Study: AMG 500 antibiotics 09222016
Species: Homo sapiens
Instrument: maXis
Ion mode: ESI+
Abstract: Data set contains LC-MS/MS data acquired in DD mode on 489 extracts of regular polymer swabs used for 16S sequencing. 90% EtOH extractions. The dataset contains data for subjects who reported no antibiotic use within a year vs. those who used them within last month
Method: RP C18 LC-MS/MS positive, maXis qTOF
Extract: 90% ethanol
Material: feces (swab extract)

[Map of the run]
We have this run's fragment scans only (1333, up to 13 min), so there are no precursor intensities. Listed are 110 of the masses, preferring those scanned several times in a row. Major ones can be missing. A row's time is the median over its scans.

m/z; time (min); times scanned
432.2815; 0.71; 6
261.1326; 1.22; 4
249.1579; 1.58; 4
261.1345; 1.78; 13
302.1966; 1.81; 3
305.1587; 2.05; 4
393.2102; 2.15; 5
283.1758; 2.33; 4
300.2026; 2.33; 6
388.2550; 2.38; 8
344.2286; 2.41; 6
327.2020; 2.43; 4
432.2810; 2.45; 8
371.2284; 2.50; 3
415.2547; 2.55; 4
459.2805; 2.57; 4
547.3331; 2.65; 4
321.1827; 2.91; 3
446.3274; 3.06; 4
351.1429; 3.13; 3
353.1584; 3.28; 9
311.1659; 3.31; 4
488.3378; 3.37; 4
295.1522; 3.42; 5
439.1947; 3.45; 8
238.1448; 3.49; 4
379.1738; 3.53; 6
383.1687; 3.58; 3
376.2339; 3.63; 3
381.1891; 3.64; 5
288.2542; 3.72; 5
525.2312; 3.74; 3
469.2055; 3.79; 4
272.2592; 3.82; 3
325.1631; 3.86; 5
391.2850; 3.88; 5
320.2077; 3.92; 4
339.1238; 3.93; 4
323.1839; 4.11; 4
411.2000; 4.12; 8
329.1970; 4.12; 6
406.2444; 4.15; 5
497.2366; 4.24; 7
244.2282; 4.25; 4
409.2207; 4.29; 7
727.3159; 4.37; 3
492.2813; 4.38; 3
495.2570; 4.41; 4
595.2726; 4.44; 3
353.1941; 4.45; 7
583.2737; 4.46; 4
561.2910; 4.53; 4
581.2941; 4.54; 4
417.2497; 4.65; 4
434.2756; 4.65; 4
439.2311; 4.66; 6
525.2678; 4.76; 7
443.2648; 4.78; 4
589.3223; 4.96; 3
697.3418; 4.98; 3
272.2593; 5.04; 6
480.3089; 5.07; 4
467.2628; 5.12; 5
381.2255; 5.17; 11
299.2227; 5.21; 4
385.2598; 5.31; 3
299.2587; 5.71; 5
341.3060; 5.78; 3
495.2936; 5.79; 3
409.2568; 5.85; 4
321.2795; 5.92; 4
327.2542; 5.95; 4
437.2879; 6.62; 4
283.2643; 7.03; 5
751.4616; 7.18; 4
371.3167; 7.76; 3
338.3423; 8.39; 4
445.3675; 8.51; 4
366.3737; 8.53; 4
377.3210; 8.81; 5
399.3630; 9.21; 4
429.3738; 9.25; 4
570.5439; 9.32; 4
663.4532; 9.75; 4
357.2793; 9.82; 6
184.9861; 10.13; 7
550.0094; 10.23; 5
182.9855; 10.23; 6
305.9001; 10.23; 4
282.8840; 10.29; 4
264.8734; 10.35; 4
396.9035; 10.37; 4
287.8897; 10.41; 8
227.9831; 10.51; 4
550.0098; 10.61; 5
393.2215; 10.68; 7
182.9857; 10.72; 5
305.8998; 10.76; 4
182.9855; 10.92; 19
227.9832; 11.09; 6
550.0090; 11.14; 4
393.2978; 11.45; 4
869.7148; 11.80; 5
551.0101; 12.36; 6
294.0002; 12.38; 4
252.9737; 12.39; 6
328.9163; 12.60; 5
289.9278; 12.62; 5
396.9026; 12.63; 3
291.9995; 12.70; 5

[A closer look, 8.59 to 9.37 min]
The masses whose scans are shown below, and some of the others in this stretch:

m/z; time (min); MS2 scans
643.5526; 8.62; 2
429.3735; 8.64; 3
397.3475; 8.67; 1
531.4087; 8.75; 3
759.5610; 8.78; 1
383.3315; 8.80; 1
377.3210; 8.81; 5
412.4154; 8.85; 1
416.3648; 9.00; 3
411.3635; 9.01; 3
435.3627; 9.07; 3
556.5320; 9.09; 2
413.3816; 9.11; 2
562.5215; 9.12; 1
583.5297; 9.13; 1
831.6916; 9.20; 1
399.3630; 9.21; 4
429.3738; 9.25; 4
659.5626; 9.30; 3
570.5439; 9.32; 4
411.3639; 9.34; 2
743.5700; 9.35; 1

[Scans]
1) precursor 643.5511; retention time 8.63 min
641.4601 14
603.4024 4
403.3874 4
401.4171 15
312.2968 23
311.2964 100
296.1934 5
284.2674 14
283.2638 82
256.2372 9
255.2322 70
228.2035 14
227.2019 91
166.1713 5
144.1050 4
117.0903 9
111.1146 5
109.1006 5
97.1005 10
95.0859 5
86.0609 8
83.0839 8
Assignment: Tentative composition C38H75O7+.
Assigned peaks: 95.0859 = C7H11+; 97.1005 = C7H13+; 109.1006 = C8H13+; 117.0903 = C6H13O2+; 227.2019 = C14H27O2+; 255.2322 = C16H31O2+; 283.2638 = C18H35O2+

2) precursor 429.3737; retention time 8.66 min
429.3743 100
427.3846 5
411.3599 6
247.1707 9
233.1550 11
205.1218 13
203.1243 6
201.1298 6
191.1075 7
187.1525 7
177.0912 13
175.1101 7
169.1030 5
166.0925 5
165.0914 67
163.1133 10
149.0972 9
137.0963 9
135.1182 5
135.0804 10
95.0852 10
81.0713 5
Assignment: Ion formula C29H49O2+; adduct and structure open.
Assigned peaks: 95.0852 = C7H11+; 135.0804 = C9H11O+; 137.0963 = C9H13O+; 149.0972 = C10H13O+; 165.0914 = C10H13O2+; 177.0912 = C11H13O2+; 191.1075 = C12H15O2+; 205.1218 = C13H17O2+; 233.1550 = C15H21O2+; 247.1707 = C16H23O2+; 429.3743 = precursor

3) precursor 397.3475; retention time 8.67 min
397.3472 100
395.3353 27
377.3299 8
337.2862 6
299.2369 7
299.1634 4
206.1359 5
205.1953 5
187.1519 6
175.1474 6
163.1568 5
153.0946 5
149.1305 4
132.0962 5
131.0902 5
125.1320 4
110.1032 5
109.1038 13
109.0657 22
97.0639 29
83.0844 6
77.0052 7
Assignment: Tentative composition C28H45O+.

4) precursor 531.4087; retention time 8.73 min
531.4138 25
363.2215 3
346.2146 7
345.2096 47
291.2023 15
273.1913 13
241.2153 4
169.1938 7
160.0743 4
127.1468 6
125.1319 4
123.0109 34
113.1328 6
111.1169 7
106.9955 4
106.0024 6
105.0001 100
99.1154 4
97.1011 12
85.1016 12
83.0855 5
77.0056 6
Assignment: [M+H]+ of C30H58O5S; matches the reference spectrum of C(CCC)CCCCCCCCOC(=O)CCSCCC(=O)OCCCCCCC(O)CCCCC. Chain isomers are possible.
Assigned peaks: 77.0056 = C2H5OS+; 83.0855 = C6H11+; 85.1016 = C6H13+; 97.1011 = C7H13+; 105.0001 = C3H5O2S+; 111.1169 = C8H15+; 113.1328 = C8H17+; 123.0109 = C3H7O3S+; 125.1319 = C9H17+; 241.2153 = C15H29O2+; 345.2096 = C18H33O4S+; 363.2215 = C18H35O5S+; 531.4138 = precursor

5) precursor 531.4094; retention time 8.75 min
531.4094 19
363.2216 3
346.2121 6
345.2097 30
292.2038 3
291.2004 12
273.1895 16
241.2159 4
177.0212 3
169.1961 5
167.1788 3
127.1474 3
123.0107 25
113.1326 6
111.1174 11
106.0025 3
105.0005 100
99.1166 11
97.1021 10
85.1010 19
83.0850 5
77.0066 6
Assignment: C30H58O5S, [M+H]+, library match (level 2). SMILES CCCCCCCCCCCCOC(=O)CCSCCC(=O)OCCCCCCC(O)CCCCC Branching and double-bond position are not determined by this spectrum.
Assigned peaks: 83.0850 = C6H11+; 85.1010 = C6H13+; 97.1021 = C7H13+; 99.1166 = C7H15+; 105.0005 = C3H5O2S+; 111.1174 = C8H15+; 113.1326 = C8H17+; 123.0107 = C3H7O3S+; 127.1474 = C9H19+; 167.1788 = C12H23+; 169.1961 = C12H25+; 177.0212 = C6H9O4S+; 241.2159 = C15H29O2+; 273.1895 = C15H29O2S+; 291.2004 = C15H31O3S+; 345.2097 = C18H33O4S+; 363.2216 = C18H35O5S+; 531.4094 = precursor

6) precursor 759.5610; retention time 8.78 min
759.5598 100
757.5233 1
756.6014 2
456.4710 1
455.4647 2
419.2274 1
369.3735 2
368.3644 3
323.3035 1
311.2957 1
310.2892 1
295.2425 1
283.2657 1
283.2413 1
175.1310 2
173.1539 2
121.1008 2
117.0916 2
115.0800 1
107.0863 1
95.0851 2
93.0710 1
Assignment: Low-mass fragments fit 173.1539 C10H21O2+, 121.1008 C9H13+, 117.0916 C6H13O2+, 107.0863 C8H11+, 95.0851 C7H11+. Formula: undetermined. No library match.

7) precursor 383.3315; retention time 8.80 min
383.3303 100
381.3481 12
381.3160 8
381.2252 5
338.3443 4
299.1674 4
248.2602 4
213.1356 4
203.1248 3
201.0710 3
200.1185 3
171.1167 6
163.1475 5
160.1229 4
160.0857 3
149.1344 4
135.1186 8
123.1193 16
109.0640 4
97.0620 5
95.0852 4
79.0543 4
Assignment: Tentative composition C27H43O+. A better scan would help confirm this.

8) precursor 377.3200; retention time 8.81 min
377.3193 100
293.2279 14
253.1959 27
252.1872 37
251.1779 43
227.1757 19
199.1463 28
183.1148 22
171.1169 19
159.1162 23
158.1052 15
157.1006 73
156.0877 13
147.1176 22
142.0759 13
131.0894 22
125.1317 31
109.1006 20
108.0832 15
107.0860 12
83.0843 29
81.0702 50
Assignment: Ion formula C28H41+; adduct and structure open. A better scan would help confirm this.
Assigned peaks: 81.0702 = C6H9+; 107.0860 = C8H11+; 109.1006 = C8H13+; 125.1317 = C9H17+; 147.1176 = C11H15+; 157.1006 = C12H13+; 159.1162 = C12H15+; 171.1169 = C13H15+; 252.1872 = C19H24+•; 253.1959 = C19H25+; 293.2279 = C22H29+ (loss of C6H12); 377.3193 = precursor

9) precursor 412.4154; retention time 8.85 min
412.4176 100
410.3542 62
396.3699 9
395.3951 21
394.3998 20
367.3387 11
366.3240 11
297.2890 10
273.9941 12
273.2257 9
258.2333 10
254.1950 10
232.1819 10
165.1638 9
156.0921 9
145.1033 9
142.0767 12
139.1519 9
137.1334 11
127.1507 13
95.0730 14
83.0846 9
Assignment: Tentative composition C26H54NO2+.

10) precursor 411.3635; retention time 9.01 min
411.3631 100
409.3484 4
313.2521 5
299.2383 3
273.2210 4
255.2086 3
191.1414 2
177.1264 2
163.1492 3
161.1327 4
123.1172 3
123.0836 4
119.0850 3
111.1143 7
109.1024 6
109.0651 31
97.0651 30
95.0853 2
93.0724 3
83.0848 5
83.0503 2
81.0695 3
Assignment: Ion C29H47O+, likely [M+H]+ of C29H46O; structure open.
Assigned peaks: 81.0695 = C6H9+; 83.0848 = C6H11+; 95.0853 = C7H11+; 97.0651 = C6H9O+; 109.0651 = C7H9O+; 119.0850 = C9H11+; 123.1172 = C9H15+; 161.1327 = C12H17+; 163.1492 = C12H19+; 273.2210 = C19H29O+; 299.2383 = C21H31O+; 313.2521 = C22H33O+ (loss of C7H14); 411.3631 = precursor
Structure candidates for C29H46O [M+H]+, most likely first: Stigmasta-4,22-dien-3-one, CCC(C=CC(C)C1CCC2C3CCC4=CC(=O)CCC4(C)C3CCC12C)C(C)C (21%); C=C(CCC(C)C1CCC2C3CCC4=CC(=O)CCC4(C)C3CCC12C)C(C)CC (3%); none of these (76%)

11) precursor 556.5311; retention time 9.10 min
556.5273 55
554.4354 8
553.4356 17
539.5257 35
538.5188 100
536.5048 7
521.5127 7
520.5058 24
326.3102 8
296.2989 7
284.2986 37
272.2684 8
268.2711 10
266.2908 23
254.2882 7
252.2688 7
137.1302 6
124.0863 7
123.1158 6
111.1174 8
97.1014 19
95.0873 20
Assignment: Ion C34H70NO4+, likely [M+H]+ of C34H69NO4; structure open.
Assigned peaks: 97.1014 = C7H13+; 111.1174 = C8H15+; 252.2688 = C17H34N+; 538.5188 = C34H68NO3+ (loss of H2O); 556.5273 = precursor

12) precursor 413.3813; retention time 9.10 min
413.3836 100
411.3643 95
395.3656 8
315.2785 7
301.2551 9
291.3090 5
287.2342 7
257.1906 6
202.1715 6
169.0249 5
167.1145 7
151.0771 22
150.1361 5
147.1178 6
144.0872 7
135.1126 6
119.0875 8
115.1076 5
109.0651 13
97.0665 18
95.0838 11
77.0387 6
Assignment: Low-mass fragments fit 135.1126 C5H15N2O2+, 109.0651 C7H9O+, 77.0387 C6H5+. Formula: undetermined. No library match.

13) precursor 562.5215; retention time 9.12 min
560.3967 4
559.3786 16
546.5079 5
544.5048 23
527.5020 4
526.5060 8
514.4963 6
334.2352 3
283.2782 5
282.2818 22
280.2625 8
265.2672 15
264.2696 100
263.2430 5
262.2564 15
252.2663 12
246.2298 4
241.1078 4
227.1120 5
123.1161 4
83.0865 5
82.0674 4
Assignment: Probably Cer 36:3;O2, C36H67NO3, as [M+H]+.

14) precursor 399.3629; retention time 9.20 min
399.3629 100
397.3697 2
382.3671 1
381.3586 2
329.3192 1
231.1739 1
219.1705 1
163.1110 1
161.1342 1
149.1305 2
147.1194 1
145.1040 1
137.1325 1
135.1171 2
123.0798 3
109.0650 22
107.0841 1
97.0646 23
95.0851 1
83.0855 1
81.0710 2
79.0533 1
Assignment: Tentatively campest-4-en-3-one, CC(C)C(C)CCC(C)C1CCC2C3CCC4=CC(=O)CCC4(C)C3CCC12C (C28H46O, [M+H]+).
Assigned peaks: 79.0533 = C6H7+; 83.0855 = C6H11+; 95.0851 = C7H11+; 97.0646 = C6H9O+; 109.0650 = C7H9O+; 123.0798 = C8H11O+; 135.1171 = C10H15+; 137.1325 = C10H17+; 163.1110 = C11H15O+; 231.1739 = C16H23O+; 329.3192 = C24H41+ (loss of C4H6O); 399.3629 = precursor
Structure candidates for C28H46O [M+H]+, most likely first: campest-4-en-3-one, CC(C)C(C)CCC(C)C1CCC2C3CCC4=CC(=O)CCC4(C)C3CCC12C (67%); CCC(C)CCCC(C)C1CCC2C3CCC4=CC(=O)CCC4(C)C3CCC12C (3%); none of these (30%)

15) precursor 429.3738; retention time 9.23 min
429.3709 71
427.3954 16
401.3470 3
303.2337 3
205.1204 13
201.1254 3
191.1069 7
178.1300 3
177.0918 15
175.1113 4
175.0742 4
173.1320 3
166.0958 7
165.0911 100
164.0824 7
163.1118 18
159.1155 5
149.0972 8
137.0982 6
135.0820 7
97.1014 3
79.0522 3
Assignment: Ion formula C29H49O2+; adduct and structure open.
Assigned peaks: 149.0972 = C10H13O+; 163.1118 = C11H15O+; 165.0911 = C10H13O2+; 175.1113 = C12H15O+; 177.0918 = C11H13O2+; 191.1069 = C12H15O2+; 429.3709 = precursor

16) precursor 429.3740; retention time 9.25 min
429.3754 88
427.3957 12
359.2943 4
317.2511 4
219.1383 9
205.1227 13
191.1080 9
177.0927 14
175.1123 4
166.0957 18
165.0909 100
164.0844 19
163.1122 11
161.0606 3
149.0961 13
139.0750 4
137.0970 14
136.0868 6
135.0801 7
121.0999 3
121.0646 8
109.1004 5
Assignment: Ion formula C29H49O2+; adduct and structure open.
Assigned peaks: 109.1004 = C8H13+; 121.0646 = C8H9O+; 135.0801 = C9H11O+; 137.0970 = C9H13O+; 149.0961 = C10H13O+; 163.1122 = C11H15O+; 165.0909 = C10H13O2+; 175.1123 = C12H15O+; 205.1227 = C13H17O2+; 219.1383 = C14H19O2+; 429.3754 = precursor

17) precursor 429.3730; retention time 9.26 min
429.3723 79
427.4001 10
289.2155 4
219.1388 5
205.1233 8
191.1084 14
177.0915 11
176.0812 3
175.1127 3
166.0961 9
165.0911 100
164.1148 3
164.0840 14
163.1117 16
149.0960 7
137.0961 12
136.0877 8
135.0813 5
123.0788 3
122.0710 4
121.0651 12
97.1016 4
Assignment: Ion C29H49O2+, likely [M+H]+ of C29H48O2; structure open.
Assigned peaks: 121.0651 = C8H9O+; 135.0813 = C9H11O+; 137.0961 = C9H13O+; 149.0960 = C10H13O+; 163.1117 = C11H15O+; 164.0840 = C10H12O2+•; 165.0911 = C10H13O2+; 177.0915 = C11H13O2+; 205.1233 = C13H17O2+; 219.1388 = C14H19O2+; 289.2155 = C19H29O2+; 429.3723 = precursor

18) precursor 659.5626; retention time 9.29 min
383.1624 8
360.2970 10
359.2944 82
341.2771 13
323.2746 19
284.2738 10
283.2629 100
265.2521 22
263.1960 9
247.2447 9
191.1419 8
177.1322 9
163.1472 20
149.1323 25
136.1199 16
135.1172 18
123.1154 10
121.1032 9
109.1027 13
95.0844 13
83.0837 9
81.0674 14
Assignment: Ion formula C42H75O5+; adduct and structure open.
Assigned peaks: 135.1172 = C10H15+; 149.1323 = C11H17+; 163.1472 = C12H19+; 265.2521 = C18H33O+; 283.2629 = C18H35O2+; 323.2746 = C24H35+; 359.2944 = C24H39O2+

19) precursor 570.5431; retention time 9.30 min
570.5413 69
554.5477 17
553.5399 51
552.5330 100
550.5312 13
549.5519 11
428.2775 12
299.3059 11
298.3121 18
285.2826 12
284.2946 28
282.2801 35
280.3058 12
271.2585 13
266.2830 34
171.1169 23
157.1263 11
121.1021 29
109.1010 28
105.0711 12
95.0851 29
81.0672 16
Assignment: Precursor loses H2O to 552.5330. Low-mass fragments fit 171.1169 C13H15+, 109.1010 C8H13+, 95.0851 C7H11+. Formula: undetermined. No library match.

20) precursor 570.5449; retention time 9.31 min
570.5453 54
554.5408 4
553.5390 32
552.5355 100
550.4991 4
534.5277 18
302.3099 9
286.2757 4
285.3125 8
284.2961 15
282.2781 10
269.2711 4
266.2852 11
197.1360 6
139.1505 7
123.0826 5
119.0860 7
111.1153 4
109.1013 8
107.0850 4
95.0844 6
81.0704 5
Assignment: Lipid Cer 35:0;O3 (C35H71NO4, [M+H]+); chains and positions are not fixed.
Assigned peaks: 81.0704 = C6H9+; 109.1013 = C8H13+; 119.0860 = C9H11+; 266.2852 = C18H36N+; 282.2781 = C18H36NO+; 284.2961 = C18H38NO+; 286.2757 = C17H36NO2+; 552.5355 = C35H70NO3+ (loss of H2O); 570.5453 = precursor

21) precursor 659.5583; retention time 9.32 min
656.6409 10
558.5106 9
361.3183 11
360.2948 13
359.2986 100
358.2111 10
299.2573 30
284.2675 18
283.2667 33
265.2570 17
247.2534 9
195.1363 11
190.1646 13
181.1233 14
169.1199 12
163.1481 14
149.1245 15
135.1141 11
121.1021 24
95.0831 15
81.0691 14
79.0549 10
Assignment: Ion formula C42H75O5+; adduct and structure open. A better scan would help confirm this. Much of the strong signal is not assigned to this ion.

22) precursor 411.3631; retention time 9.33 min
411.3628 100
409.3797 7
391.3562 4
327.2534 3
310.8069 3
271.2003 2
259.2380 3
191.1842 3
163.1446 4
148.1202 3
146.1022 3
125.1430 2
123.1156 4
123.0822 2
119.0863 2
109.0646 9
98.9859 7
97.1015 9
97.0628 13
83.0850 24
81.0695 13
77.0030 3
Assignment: Tentative composition C29H47O+.

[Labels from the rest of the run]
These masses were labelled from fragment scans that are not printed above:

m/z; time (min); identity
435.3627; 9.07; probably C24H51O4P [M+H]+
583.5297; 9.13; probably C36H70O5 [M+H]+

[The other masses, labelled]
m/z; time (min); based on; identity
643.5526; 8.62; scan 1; tentatively C38H75O7+
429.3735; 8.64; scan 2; C29H49O2+
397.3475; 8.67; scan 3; tentatively C28H45O+
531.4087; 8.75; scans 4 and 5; putatively CCCCCCCCCCCCOC(=O)CCSCCC(=O)OCCCCCCC(O)CCCCC or an isomer, C30H58O5S [M+H]+, usually a lab contaminant
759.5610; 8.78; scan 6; unknown
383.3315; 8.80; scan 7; tentatively C27H43O+
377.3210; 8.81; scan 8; probably C28H41+
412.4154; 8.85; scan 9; tentatively C26H54NO2+
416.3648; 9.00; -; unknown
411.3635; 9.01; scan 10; probably C29H46O [M+H]+
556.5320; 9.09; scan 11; probably C34H69NO4 [M+H]+
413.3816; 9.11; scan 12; unknown
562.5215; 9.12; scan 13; likely Cer 36:3;O2, C36H67NO3 [M+H]+
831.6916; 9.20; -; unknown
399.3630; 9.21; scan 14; tentatively campest-4-en-3-one, C28H46O [M+H]+
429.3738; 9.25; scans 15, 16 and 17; probably C29H48O2 [M+H]+
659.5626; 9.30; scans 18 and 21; C42H75O5+
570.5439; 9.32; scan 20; Cer 35:0;O3, C35H71NO4 [M+H]+
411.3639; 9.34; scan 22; tentatively C29H47O+
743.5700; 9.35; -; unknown